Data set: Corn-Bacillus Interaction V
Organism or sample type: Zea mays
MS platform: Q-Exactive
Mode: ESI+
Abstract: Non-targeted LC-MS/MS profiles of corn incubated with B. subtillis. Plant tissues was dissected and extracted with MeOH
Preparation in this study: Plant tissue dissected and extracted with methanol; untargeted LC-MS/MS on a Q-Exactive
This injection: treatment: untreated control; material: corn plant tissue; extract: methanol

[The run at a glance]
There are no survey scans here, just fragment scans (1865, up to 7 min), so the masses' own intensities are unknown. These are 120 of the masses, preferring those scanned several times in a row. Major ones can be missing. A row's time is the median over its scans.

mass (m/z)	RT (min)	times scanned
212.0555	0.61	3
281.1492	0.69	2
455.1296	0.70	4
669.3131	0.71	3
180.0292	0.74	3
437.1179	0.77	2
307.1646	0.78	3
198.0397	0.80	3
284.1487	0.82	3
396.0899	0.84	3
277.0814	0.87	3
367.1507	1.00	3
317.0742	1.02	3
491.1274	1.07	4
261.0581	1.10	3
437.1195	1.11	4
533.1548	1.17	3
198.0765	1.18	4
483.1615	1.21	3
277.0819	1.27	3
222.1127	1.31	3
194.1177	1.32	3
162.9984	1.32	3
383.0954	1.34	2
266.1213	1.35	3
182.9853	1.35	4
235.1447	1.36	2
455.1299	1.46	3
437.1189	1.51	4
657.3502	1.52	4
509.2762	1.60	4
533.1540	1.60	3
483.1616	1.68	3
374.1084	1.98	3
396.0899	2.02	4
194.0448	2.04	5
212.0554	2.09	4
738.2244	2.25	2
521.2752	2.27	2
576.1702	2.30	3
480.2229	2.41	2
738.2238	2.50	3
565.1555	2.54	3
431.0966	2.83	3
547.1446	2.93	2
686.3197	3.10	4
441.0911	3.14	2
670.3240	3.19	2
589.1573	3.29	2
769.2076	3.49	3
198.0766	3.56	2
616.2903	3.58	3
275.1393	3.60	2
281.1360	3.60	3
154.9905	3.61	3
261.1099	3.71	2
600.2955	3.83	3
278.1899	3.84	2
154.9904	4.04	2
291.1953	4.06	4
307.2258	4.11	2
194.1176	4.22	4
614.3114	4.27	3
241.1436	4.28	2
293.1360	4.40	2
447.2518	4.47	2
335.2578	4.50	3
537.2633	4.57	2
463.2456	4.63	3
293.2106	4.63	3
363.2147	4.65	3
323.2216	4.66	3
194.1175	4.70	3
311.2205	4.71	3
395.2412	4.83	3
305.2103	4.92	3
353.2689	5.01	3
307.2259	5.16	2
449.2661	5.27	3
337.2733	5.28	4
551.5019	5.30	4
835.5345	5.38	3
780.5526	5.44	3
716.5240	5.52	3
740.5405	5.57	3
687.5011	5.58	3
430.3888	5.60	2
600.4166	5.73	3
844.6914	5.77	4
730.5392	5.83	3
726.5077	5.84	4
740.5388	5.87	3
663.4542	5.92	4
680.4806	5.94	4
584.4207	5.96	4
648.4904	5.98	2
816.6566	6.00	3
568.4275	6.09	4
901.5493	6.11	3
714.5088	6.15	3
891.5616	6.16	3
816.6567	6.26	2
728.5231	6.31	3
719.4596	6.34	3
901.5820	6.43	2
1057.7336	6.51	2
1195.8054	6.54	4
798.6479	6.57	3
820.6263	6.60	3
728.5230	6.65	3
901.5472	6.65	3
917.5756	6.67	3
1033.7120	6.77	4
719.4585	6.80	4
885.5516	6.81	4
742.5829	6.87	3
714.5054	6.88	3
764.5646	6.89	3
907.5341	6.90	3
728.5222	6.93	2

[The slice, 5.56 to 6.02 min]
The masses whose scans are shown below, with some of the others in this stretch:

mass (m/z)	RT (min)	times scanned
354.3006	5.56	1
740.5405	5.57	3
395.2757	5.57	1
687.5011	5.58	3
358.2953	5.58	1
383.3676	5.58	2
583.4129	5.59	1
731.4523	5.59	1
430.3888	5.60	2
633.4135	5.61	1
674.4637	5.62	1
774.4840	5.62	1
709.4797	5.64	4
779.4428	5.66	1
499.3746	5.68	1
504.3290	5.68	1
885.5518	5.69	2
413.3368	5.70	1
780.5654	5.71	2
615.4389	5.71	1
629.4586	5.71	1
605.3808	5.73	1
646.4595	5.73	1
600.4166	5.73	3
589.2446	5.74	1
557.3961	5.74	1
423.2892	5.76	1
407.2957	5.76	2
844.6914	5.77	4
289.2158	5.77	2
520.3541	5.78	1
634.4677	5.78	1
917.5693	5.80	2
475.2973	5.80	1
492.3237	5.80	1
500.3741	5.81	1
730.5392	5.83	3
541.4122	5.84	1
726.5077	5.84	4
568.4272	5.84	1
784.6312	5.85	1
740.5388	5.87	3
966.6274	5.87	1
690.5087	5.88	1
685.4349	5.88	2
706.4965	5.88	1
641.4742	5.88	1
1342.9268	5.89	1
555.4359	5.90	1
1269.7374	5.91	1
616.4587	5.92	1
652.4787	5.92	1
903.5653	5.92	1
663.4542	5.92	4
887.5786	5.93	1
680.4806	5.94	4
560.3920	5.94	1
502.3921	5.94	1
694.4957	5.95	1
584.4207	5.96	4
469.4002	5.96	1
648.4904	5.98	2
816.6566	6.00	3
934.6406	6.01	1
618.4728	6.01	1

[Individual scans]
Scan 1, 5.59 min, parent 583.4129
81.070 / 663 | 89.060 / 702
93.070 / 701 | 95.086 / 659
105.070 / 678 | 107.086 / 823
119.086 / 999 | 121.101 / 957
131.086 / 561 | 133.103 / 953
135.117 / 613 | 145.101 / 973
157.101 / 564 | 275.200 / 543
Likely formula C40H54O3 ([M+H]+, ion C40H55O3+). Estimated probability 0.77. Class: Prenol lipids.
Fragment ions: 275.200 C18H27O2+ | 157.101 C12H13+ | 145.101 C11H13+ | 135.117 C10H15+ | 131.086 C10H11+ | 121.101 C9H13+ | 119.086 C9H11+ | 107.086 C8H11+ | 105.070 C8H9+ | 95.086 C7H11+ | 93.070 C7H9+ | 81.070 C6H9+

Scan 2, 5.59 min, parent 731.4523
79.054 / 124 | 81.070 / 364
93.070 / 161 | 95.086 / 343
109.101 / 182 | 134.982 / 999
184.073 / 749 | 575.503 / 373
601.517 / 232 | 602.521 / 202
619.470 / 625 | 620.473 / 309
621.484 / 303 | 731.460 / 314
Low-mass fragments fit 109.101 C8H13+, 95.086 C7H11+, 93.070 C7H9+, 81.070 C6H9+, 79.054 C6H7+. Formula: undetermined. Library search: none.

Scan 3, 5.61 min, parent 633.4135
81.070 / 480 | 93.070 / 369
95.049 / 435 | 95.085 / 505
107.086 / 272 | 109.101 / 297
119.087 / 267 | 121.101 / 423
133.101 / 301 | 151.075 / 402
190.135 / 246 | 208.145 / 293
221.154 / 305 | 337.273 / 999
Best ion formula, uncertain: C31H62NaO11+. This ion alone may not settle the call. Estimated probability 0.72.
Fragment ions: 221.154 C14H21O2+ | 208.145 C13H20O2+• | 190.135 C13H18O+• | 151.075 C9H11O2+ | 133.101 C10H13+ | 121.101 C9H13+ | 109.101 C8H13+ | 107.086 C8H11+ | 95.085 C7H11+ | 95.049 C6H7O+ | 93.070 C7H9+ | 81.070 C6H9+

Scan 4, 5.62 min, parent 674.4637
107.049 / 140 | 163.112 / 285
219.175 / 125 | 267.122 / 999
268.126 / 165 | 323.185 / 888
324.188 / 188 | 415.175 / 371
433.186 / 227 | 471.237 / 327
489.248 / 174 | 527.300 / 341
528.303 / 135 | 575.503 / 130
[M+NH4]+ of C39H60O8, probably CC(C)(C)c1cc(CCC(=O)OCC(CO)(CO)COC(=O)CCc2cc(C(C)(C)C)c(O)c(C(C)(C)C)c2)cc(C(C)(C)C)c1O. Estimated probability 0.74. Class: Benzene and substituted derivatives.
Fragment ions: 489.248 C27H37O8+ | 433.186 C23H29O8+ | 323.185 C18H27O5+ | 267.122 C14H19O5+ | 219.175 C15H23O+ | 163.112 C11H15O+ | 107.049 C7H7O+ hydroxybenzyl
Possible structures for C39H60O8 [M+NH4]+ (probability): CC(C)(C)c1cc(CCC(=O)OCC(CO)(CO)COC(=O)CCc2cc(C(C)(C)C)c(O)c(C(C)(C)C)c2)cc(C(C)(C)C)c1O: 0.74 | other: 0.26

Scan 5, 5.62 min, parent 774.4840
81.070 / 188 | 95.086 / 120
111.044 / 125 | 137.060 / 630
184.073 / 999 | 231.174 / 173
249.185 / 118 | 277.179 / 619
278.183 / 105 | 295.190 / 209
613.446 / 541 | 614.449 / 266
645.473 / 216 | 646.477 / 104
Low-mass fragments fit 95.086 C7H11+, 81.070 C6H9+. Formula: undetermined. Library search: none.

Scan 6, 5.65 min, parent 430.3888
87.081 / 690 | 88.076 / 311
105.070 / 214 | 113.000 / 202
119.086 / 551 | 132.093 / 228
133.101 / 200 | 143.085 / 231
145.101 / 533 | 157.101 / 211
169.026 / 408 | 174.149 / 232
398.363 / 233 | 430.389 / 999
Neutral losses: CH4O to 398.363. Candidate ion formulas, none certain: C25H52NO4+, score 0.51. Assuming C25H52NO4+: assigned ions: 398.363 C24H48NO3+, 174.149 C9H20NO2+, 157.101 C12H13+, 145.101 C11H13+, 143.085 C11H11+, 133.101 C10H13+, 119.086 C9H11+, 105.070 C8H9+, 88.076 C4H10NO+, 87.081 C5H11O+. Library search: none.

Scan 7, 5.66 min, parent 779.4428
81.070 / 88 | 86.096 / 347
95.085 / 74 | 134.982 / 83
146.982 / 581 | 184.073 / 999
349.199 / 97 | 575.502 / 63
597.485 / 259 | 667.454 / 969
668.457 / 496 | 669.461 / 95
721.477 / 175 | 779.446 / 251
Low-mass fragments fit 95.085 C7H11+, 86.096 C5H12N+, 81.070 C6H9+. Formula: undetermined. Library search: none.

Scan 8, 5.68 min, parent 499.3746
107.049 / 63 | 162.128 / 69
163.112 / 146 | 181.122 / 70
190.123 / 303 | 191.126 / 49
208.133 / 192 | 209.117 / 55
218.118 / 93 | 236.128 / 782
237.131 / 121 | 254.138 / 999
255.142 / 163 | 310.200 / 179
Best ion formula, uncertain: C27H51N2O6+. Estimated probability 0.61.
Fragment ions: 310.200 C17H28NO4+ | 254.138 C13H20NO4+ | 236.128 C13H18NO3+ | 218.118 C13H16NO2+ | 209.117 C12H17O3+ | 208.133 C12H18NO2+ | 190.123 C12H16NO+ | 181.122 C11H17O2+ | 163.112 C11H15O+ | 162.128 C11H16N+ | 107.049 C7H7O+

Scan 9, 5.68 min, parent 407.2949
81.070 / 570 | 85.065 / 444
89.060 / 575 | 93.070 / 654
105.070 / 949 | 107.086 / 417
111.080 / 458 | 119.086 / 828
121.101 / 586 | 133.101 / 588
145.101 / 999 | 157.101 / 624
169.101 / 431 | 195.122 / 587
Best ion formula, uncertain: C28H39O2+. This scan alone may not settle the call. Estimated probability 0.76.
Fragment ions: 169.101 C13H13+ | 157.101 C12H13+ | 145.101 C11H13+ | 133.101 C10H13+ | 121.101 C9H13+ | 119.086 C9H11+ | 111.080 C7H11O+ | 107.086 C8H11+ | 105.070 C8H9+ | 93.070 C7H9+ | 85.065 C5H9O+ | 81.070 C6H9+

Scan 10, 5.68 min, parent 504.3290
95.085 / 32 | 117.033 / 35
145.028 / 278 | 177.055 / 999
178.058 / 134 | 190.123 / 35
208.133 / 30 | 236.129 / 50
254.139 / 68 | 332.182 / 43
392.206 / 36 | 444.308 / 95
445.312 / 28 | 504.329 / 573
Best ion formula, uncertain: C27H47NNaO6+. This scan alone may not settle the call. Estimated probability 0.79.
Fragment ions: 504.329 C27H47NNaO6+ (precursor) | 444.308 C25H43NNaO4+ | 332.182 C17H27NNaO4+ | 254.139 C13H20NO4+ | 236.129 C13H18NO3+ | 177.055 C10H9O3+ | 145.028 C9H5O2+

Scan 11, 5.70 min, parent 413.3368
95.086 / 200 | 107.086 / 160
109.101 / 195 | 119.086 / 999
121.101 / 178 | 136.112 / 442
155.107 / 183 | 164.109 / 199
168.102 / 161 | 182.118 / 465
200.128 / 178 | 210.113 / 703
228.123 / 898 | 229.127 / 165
Best ion formula, uncertain: C23H45N2O4+. Estimated probability 0.78.
Fragment ions: 228.123 C11H18NO4+ | 210.113 C11H16NO3+ | 200.128 C10H18NO3+ | 182.118 C10H16NO2+ | 168.102 C9H14NO2+ | 155.107 C9H15O2+ | 136.112 C9H14N+ | 121.101 C9H13+ | 119.086 C9H11+ | 109.101 C8H13+ | 107.086 C8H11+ | 95.086 C7H11+

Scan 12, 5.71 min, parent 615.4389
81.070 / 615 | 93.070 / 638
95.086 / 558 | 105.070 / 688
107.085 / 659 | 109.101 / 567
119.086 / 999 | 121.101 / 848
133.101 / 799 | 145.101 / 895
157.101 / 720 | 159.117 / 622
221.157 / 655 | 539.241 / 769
Best ion formula, uncertain: C41H59O4+. Estimated probability 0.64.
Fragment ions: 159.117 C12H15+ | 157.101 C12H13+ | 145.101 C11H13+ | 133.101 C10H13+ | 121.101 C9H13+ | 119.086 C9H11+ | 109.101 C8H13+ | 107.085 C8H11+ | 105.070 C8H9+ | 95.086 C7H11+ | 93.070 C7H9+ | 81.070 C6H9+

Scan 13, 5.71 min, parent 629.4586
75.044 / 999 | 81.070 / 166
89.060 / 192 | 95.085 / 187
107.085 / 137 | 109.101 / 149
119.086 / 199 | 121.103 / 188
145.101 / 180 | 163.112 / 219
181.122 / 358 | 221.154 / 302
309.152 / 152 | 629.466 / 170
Low-mass fragments fit 145.101 C11H13+, 119.086 C9H11+, 109.101 C8H13+, 107.085 C8H11+, 95.085 C7H11+, 89.060 C4H9O2+, 81.070 C6H9+, 75.044 C3H7O2+. Often a marker: 89.060 (polyethylene glycol unit); isomers are possible. Formula: undetermined. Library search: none.

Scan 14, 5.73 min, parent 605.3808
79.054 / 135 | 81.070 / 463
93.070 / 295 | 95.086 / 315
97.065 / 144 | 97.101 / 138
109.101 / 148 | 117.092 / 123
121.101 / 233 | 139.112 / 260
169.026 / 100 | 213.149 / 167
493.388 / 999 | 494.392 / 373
Low-mass fragments fit 121.101 C9H13+, 109.101 C8H13+, 97.101 C7H13+, 95.086 C7H11+, 93.070 C7H9+, 81.070 C6H9+, 79.054 C6H7+. Formula: undetermined. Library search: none.

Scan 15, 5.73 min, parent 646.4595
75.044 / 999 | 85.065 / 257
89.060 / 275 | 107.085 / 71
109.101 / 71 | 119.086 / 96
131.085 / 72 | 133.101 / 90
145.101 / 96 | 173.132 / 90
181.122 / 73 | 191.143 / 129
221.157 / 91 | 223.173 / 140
Low-mass fragments fit 173.132 C13H17+, 145.101 C11H13+, 133.101 C10H13+, 131.085 C10H11+, 119.086 C9H11+, 109.101 C8H13+, 107.085 C8H11+, 89.060 C4H9O2+, 75.044 C3H7O2+. Often a marker: 89.060 (polyethylene glycol unit); isomers are possible. Formula: undetermined. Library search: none.

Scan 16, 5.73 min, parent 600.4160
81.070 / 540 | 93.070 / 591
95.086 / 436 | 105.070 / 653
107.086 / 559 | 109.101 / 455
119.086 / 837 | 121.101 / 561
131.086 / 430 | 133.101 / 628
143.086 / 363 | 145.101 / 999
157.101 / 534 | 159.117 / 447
Low-mass fragments fit 159.117 C12H15+, 157.101 C12H13+, 145.101 C11H13+, 143.086 C11H11+, 133.101 C10H13+, 131.086 C10H11+, 121.101 C9H13+, 119.086 C9H11+, 109.101 C8H13+, 107.086 C8H11+, 105.070 C8H9+, 95.086 C7H11+, 93.070 C7H9+, 81.070 C6H9+. Candidate ion formulas, none certain: C36H59NO4P+, score 0.11. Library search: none.

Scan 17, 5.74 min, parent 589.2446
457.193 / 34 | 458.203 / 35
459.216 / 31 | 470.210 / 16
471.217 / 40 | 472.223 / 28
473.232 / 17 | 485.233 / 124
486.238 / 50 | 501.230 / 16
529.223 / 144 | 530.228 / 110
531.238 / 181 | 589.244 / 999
Neutral losses: C2H4O2 to 529.223. Formula: undetermined. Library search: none.

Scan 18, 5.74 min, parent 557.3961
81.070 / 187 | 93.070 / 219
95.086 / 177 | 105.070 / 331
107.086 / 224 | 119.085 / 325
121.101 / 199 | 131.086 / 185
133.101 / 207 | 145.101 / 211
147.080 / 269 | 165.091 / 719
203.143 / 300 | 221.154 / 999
Low-mass fragments fit 145.101 C11H13+, 133.101 C10H13+, 131.086 C10H11+, 121.101 C9H13+, 119.085 C9H11+, 107.086 C8H11+, 105.070 C8H9+, 95.086 C7H11+, 93.070 C7H9+, 81.070 C6H9+. Candidate ion formulas, none certain: C33H53N2O5+, score 0.15; C38H53O3+, score 0.09. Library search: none. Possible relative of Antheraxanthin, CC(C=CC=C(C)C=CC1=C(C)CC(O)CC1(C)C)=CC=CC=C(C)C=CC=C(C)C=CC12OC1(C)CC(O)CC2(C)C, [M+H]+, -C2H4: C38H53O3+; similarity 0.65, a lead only.

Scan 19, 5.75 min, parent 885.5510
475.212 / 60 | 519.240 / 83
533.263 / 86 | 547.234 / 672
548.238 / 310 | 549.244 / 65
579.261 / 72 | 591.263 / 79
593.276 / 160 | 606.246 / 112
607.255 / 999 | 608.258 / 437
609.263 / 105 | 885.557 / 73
Likely formula C55H72N4O6 ([M+H]+, ion C55H73N4O6+). Estimated probability 0.86. Class: Tetrapyrroles and derivatives.
Fragment ions: 885.557 C55H73N4O6+ (precursor) | 607.255 C35H35N4O6+ | 606.246 C35H34N4O6+• | 593.276 C35H37N4O5+ | 591.263 C35H35N4O5+ | 579.261 C34H35N4O5+ | 547.234 C33H31N4O4+ | 533.263 C31H37N2O6+ | 519.240 C32H31N4O3+

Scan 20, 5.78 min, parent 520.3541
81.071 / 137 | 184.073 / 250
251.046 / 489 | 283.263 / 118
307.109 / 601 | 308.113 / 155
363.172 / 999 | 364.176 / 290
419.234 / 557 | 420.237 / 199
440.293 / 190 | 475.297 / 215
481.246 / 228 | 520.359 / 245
Best ion formula, uncertain: C30H51NO4P+. Estimated probability 0.63.
Fragment ions: 520.359 C30H51NO4P+ (precursor) | 475.297 C28H44O4P+ | 440.293 C24H43NO4P+ | 419.234 C24H36O4P+ | 363.172 C20H28O4P+ | 307.109 C16H20O4P+ | 251.046 C12H12O4P+ | 184.073 C5H15NO4P+ | 81.071 C6H9+

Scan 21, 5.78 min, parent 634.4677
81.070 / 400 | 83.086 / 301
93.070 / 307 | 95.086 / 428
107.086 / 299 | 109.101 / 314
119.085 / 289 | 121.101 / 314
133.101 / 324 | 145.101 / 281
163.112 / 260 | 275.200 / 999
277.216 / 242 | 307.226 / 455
Best ion formula, uncertain: C37H64NO7+. Estimated probability 0.60.
Fragment ions: 307.226 C19H31O3+ | 277.216 C18H29O2+ | 275.200 C18H27O2+ | 163.112 C11H15O+ | 145.101 C11H13+ | 133.101 C10H13+ | 121.101 C9H13+ | 119.085 C9H11+ | 109.101 C8H13+ | 107.086 C8H11+ | 95.086 C7H11+ | 93.070 C7H9+ | 83.086 C6H11+ | 81.070 C6H9+

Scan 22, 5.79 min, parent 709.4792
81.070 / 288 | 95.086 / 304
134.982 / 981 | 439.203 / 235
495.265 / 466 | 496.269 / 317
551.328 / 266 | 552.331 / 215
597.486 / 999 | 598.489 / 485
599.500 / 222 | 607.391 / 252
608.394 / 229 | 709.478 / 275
Likely formula C38H71O8P ([M+Na]+, ion C38H71NaO8P+). Estimated probability 0.75. Class: Glycerophospholipids.
Fragment ions: 709.478 C38H71NaO8P+ (precursor) | 599.500 C37H68NaO4+ | 134.982 CH5NaO4P+ | 95.086 C7H11+ | 81.070 C6H9+
Possible structures for C38H71O8P [M+Na]+ (probability): CCCCCC=CCC=CCCCCCCCC(=O)OC(COC(=O)CCCCCCCCCCCCCCC)COP(=O)(O)OC: 0.10 | CCCC=CCC=CCCCCCCCC(=O)OC(COC(=O)CCCCCCCCCCCCCCCCC)COP(=O)(O)OC: 0.05 | CCCCCCC=CCC=CCCCCCCCC(=O)OC(COC(=O)CCCCCCCCCCCCCC)COP(=O)(O)OC: 0.05 | CCCCC=CCCCCCCCC(=O)OCC(COP(=O)(O)OC)OC(=O)CCCCCCCCCC=CCCCCCCCC: 0.03 | other: 0.77

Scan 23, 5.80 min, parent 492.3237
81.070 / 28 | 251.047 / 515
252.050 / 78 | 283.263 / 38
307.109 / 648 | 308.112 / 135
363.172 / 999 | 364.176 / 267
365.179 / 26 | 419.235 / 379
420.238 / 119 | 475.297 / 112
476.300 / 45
[M+NH4]+ of C28H43O4P; best candidate, uncertain: bis(2,4-ditert-butylphenyl) hydrogen phosphate, CC(C)(C)c1ccc(OP(=O)(O)Oc2ccc(C(C)(C)C)cc2C(C)(C)C)c(C(C)(C)C)c1. Estimated probability 0.64. Class: Organic phosphoric acids and derivatives.
Fragment ions: 475.297 C28H44O4P+ | 419.235 C24H36O4P+ | 363.172 C20H28O4P+ | 307.109 C16H20O4P+ | 251.047 C12H12O4P+
Possible structures for C28H43O4P [M+NH4]+ (probability): bis(2,4-ditert-butylphenyl) hydrogen phosphate, CC(C)(C)c1ccc(OP(=O)(O)Oc2ccc(C(C)(C)C)cc2C(C)(C)C)c(C(C)(C)C)c1: 0.64 | bis(2,6-ditert-butylphenyl) hydrogen phosphate, CC(C)(C)c1cccc(C(C)(C)C)c1OP(=O)(O)Oc1c(C(C)(C)C)cccc1C(C)(C)C: 0.04 | bis(3,5-ditert-butylphenyl) hydrogen phosphate, CC(C)(C)c1cc(OP(=O)(O)Oc2cc(C(C)(C)C)cc(C(C)(C)C)c2)cc(C(C)(C)C)c1: 0.03 | other: 0.29

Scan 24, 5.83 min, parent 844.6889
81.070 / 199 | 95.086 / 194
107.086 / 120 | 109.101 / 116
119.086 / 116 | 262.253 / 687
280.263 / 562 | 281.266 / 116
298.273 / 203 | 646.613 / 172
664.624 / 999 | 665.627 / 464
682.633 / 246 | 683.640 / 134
A weak lead: HexCer 42:1;O4, C48H93NO10, [M+H]+. Estimated probability 0.61.
Fragment ions: 682.633 C42H84NO5+ | 664.624 C42H82NO4+ | 646.613 C42H80NO3+ | 298.273 C18H36NO2+ | 280.263 C18H34NO+ | 262.253 C18H32N+ | 119.086 C9H11+ | 109.101 C8H13+ | 107.086 C8H11+ | 95.086 C7H11+ | 81.070 C6H9+

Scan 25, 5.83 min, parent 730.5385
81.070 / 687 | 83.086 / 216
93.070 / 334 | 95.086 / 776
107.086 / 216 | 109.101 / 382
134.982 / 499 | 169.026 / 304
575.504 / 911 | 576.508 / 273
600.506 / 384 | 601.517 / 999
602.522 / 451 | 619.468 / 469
Likely formula C40H76NO8P ([M+H]+, ion C40H77NO8P+). Estimated probability 0.86. Class: Glycerophospholipids. This scan alone may not settle the call.
Fragment ions: 619.468 C34H68O7P+ | 601.517 C39H69O4+ | 575.504 C37H67O4+ | 169.026 C4H10O5P+ | 109.101 C8H13+ | 107.086 C8H11+ | 95.086 C7H11+ | 93.070 C7H9+ | 83.086 C6H11+ | 81.070 C6H9+
Possible structures for C40H76NO8P [M+H]+ (probability): PE-NMe(18:2(9Z,12Z)/16:0), CCCCCC=CCC=CCCCCCCCC(=O)OCC(COP(=O)(O)OCCNC)OC(=O)CCCCCCCCCCCCCCC: 0.09 | PE-NMe(16:0/18:2(9Z,12Z)), CCCCCC=CCC=CCCCCCCCC(=O)OC(COC(=O)CCCCCCCCCCCCCCC)COP(=O)(O)OCCNC: 0.05 | other: 0.86

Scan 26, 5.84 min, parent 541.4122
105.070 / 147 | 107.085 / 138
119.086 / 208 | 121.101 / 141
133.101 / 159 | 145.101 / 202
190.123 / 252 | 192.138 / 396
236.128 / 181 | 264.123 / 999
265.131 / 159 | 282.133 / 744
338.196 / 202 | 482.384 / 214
Low-mass fragments fit 145.101 C11H13+, 133.101 C10H13+, 121.101 C9H13+, 119.086 C9H11+, 107.085 C8H11+, 105.070 C8H9+. Formula: undetermined. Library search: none.

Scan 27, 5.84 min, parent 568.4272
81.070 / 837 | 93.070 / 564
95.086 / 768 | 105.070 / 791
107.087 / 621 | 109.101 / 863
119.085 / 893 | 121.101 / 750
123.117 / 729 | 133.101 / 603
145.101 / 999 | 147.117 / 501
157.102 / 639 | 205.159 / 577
Low-mass fragments fit 157.102 C12H13+, 147.117 C11H15+, 145.101 C11H13+, 133.101 C10H13+, 123.117 C9H15+, 121.101 C9H13+, 119.085 C9H11+, 109.101 C8H13+, 105.070 C8H9+, 95.086 C7H11+, 93.070 C7H9+, 81.070 C6H9+. Formula: undetermined. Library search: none.

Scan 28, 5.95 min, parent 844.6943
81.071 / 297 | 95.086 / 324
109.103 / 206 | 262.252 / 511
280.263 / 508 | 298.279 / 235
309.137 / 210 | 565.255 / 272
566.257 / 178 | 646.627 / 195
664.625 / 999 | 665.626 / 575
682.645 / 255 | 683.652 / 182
Neutral losses: C6H10O5 to 682.645. Low-mass fragments fit 95.086 C7H11+, 81.071 C6H9+. Formula: undetermined. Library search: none.

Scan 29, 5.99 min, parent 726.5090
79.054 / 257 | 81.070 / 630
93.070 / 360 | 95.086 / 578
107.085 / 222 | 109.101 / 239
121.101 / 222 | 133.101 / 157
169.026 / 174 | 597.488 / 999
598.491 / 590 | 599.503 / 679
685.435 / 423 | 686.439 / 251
Best ion formula, uncertain: C38H74NNaO8P+. This ion alone may not settle the call. Estimated probability 0.88.
Fragment ions: 599.503 C37H68NaO4+ | 598.491 C33H70NNaO4P+ | 133.101 C10H13+ | 121.101 C9H13+ | 109.101 C8H13+ | 107.085 C8H11+ | 95.086 C7H11+ | 93.070 C7H9+ | 81.070 C6H9+ | 79.054 C6H7+

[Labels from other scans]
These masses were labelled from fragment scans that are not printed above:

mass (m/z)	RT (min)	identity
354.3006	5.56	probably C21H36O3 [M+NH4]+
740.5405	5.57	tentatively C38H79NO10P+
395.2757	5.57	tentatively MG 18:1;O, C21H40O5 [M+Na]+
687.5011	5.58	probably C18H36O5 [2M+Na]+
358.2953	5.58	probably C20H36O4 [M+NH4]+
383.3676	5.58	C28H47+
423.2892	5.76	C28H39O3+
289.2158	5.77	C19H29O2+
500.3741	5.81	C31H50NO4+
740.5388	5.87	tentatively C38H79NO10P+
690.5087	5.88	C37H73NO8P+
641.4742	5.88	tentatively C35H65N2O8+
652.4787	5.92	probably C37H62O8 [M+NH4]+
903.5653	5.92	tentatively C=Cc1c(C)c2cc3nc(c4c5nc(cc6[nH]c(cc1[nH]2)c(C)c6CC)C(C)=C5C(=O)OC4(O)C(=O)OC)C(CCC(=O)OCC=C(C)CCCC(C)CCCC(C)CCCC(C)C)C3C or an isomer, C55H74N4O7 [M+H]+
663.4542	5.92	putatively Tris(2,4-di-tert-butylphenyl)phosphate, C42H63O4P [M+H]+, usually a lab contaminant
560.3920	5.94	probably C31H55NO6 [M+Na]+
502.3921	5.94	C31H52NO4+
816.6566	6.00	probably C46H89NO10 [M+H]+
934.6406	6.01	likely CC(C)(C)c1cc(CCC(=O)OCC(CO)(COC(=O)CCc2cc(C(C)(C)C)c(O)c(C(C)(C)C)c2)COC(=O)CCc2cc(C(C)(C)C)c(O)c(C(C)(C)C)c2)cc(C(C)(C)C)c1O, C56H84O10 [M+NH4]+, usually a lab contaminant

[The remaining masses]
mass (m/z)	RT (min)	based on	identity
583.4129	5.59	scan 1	probably C40H54O3 [M+H]+
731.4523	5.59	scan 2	unknown
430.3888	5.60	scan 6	unknown
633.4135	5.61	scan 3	tentatively C31H62NaO11+
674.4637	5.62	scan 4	likely CC(C)(C)c1cc(CCC(=O)OCC(CO)(CO)COC(=O)CCc2cc(C(C)(C)C)c(O)c(C(C)(C)C)c2)cc(C(C)(C)C)c1O, C39H60O8 [M+NH4]+, usually a lab contaminant
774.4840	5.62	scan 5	unknown
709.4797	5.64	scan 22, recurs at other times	probably C38H71O8P [M+Na]+ (perhaps background, or a peak's tail)
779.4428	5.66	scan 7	unknown
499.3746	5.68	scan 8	tentatively C27H51N2O6+
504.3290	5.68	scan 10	tentatively C27H47NNaO6+
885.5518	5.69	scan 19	probably C55H72N4O6 [M+H]+
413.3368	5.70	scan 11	tentatively C23H45N2O4+
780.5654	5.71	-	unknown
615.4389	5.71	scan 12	tentatively C41H59O4+
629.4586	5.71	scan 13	unknown
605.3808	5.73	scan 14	unknown
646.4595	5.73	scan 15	unknown
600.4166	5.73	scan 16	unknown
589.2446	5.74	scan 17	unknown
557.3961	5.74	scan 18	unknown
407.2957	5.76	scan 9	tentatively C28H39O2+
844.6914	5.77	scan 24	tentatively HexCer 42:1;O4, C48H93NO10 [M+H]+
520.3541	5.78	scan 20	tentatively C30H51NO4P+
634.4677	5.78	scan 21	tentatively C37H64NO7+
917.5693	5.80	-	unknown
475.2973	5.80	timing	probably [M+H]+ of the molecule that gives 492.3237 (C28H43O4P), usually a lab contaminant
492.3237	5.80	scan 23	tentatively bis(2,4-ditert-butylphenyl) hydrogen phosphate, C28H43O4P [M+NH4]+, usually a lab contaminant
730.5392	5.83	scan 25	probably C40H76NO8P [M+H]+
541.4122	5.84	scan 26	unknown
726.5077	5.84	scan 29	tentatively C38H74NNaO8P+
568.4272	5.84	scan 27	unknown
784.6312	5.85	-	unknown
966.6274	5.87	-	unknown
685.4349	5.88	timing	probably [M+Na]+ of the molecule that gives 663.4542 (putatively Tris(2,4-di-tert-butylphenyl)phosphate), usually a lab contaminant
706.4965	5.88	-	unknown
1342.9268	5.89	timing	probably [2M+NH4]+ of the molecule that gives 663.4542 (putatively Tris(2,4-di-tert-butylphenyl)phosphate), usually a lab contaminant
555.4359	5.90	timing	probably [M+NH4]+ of the molecule that gives 560.3920 (C31H55NO6)
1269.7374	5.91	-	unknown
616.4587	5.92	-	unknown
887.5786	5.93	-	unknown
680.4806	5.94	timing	probably [M+NH4]+ of the molecule that gives 663.4542 (putatively Tris(2,4-di-tert-butylphenyl)phosphate), usually a lab contaminant
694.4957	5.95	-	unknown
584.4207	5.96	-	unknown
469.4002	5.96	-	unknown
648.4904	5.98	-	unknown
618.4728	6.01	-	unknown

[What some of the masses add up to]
- At 5.80 min, 2 masses probably come from one molecule, tentatively bis(2,4-ditert-butylphenyl) hydrogen phosphate (C28H43O4P), usually a lab contaminant: 492.3237 [M+NH4]+ and 475.2973 [M+H]+.
- At 5.92 min, 4 masses probably come from one molecule, putatively Tris(2,4-di-tert-butylphenyl)phosphate (C42H63O4P), usually a lab contaminant: 663.4542 [M+H]+, 685.4349 [M+Na]+, 680.4806 [M+NH4]+ and 1342.9268 [2M+NH4]+.
- At 5.94 min, 2 masses probably come from one molecule, C31H55NO6: 560.3920 [M+Na]+ and 555.4359 [M+NH4]+.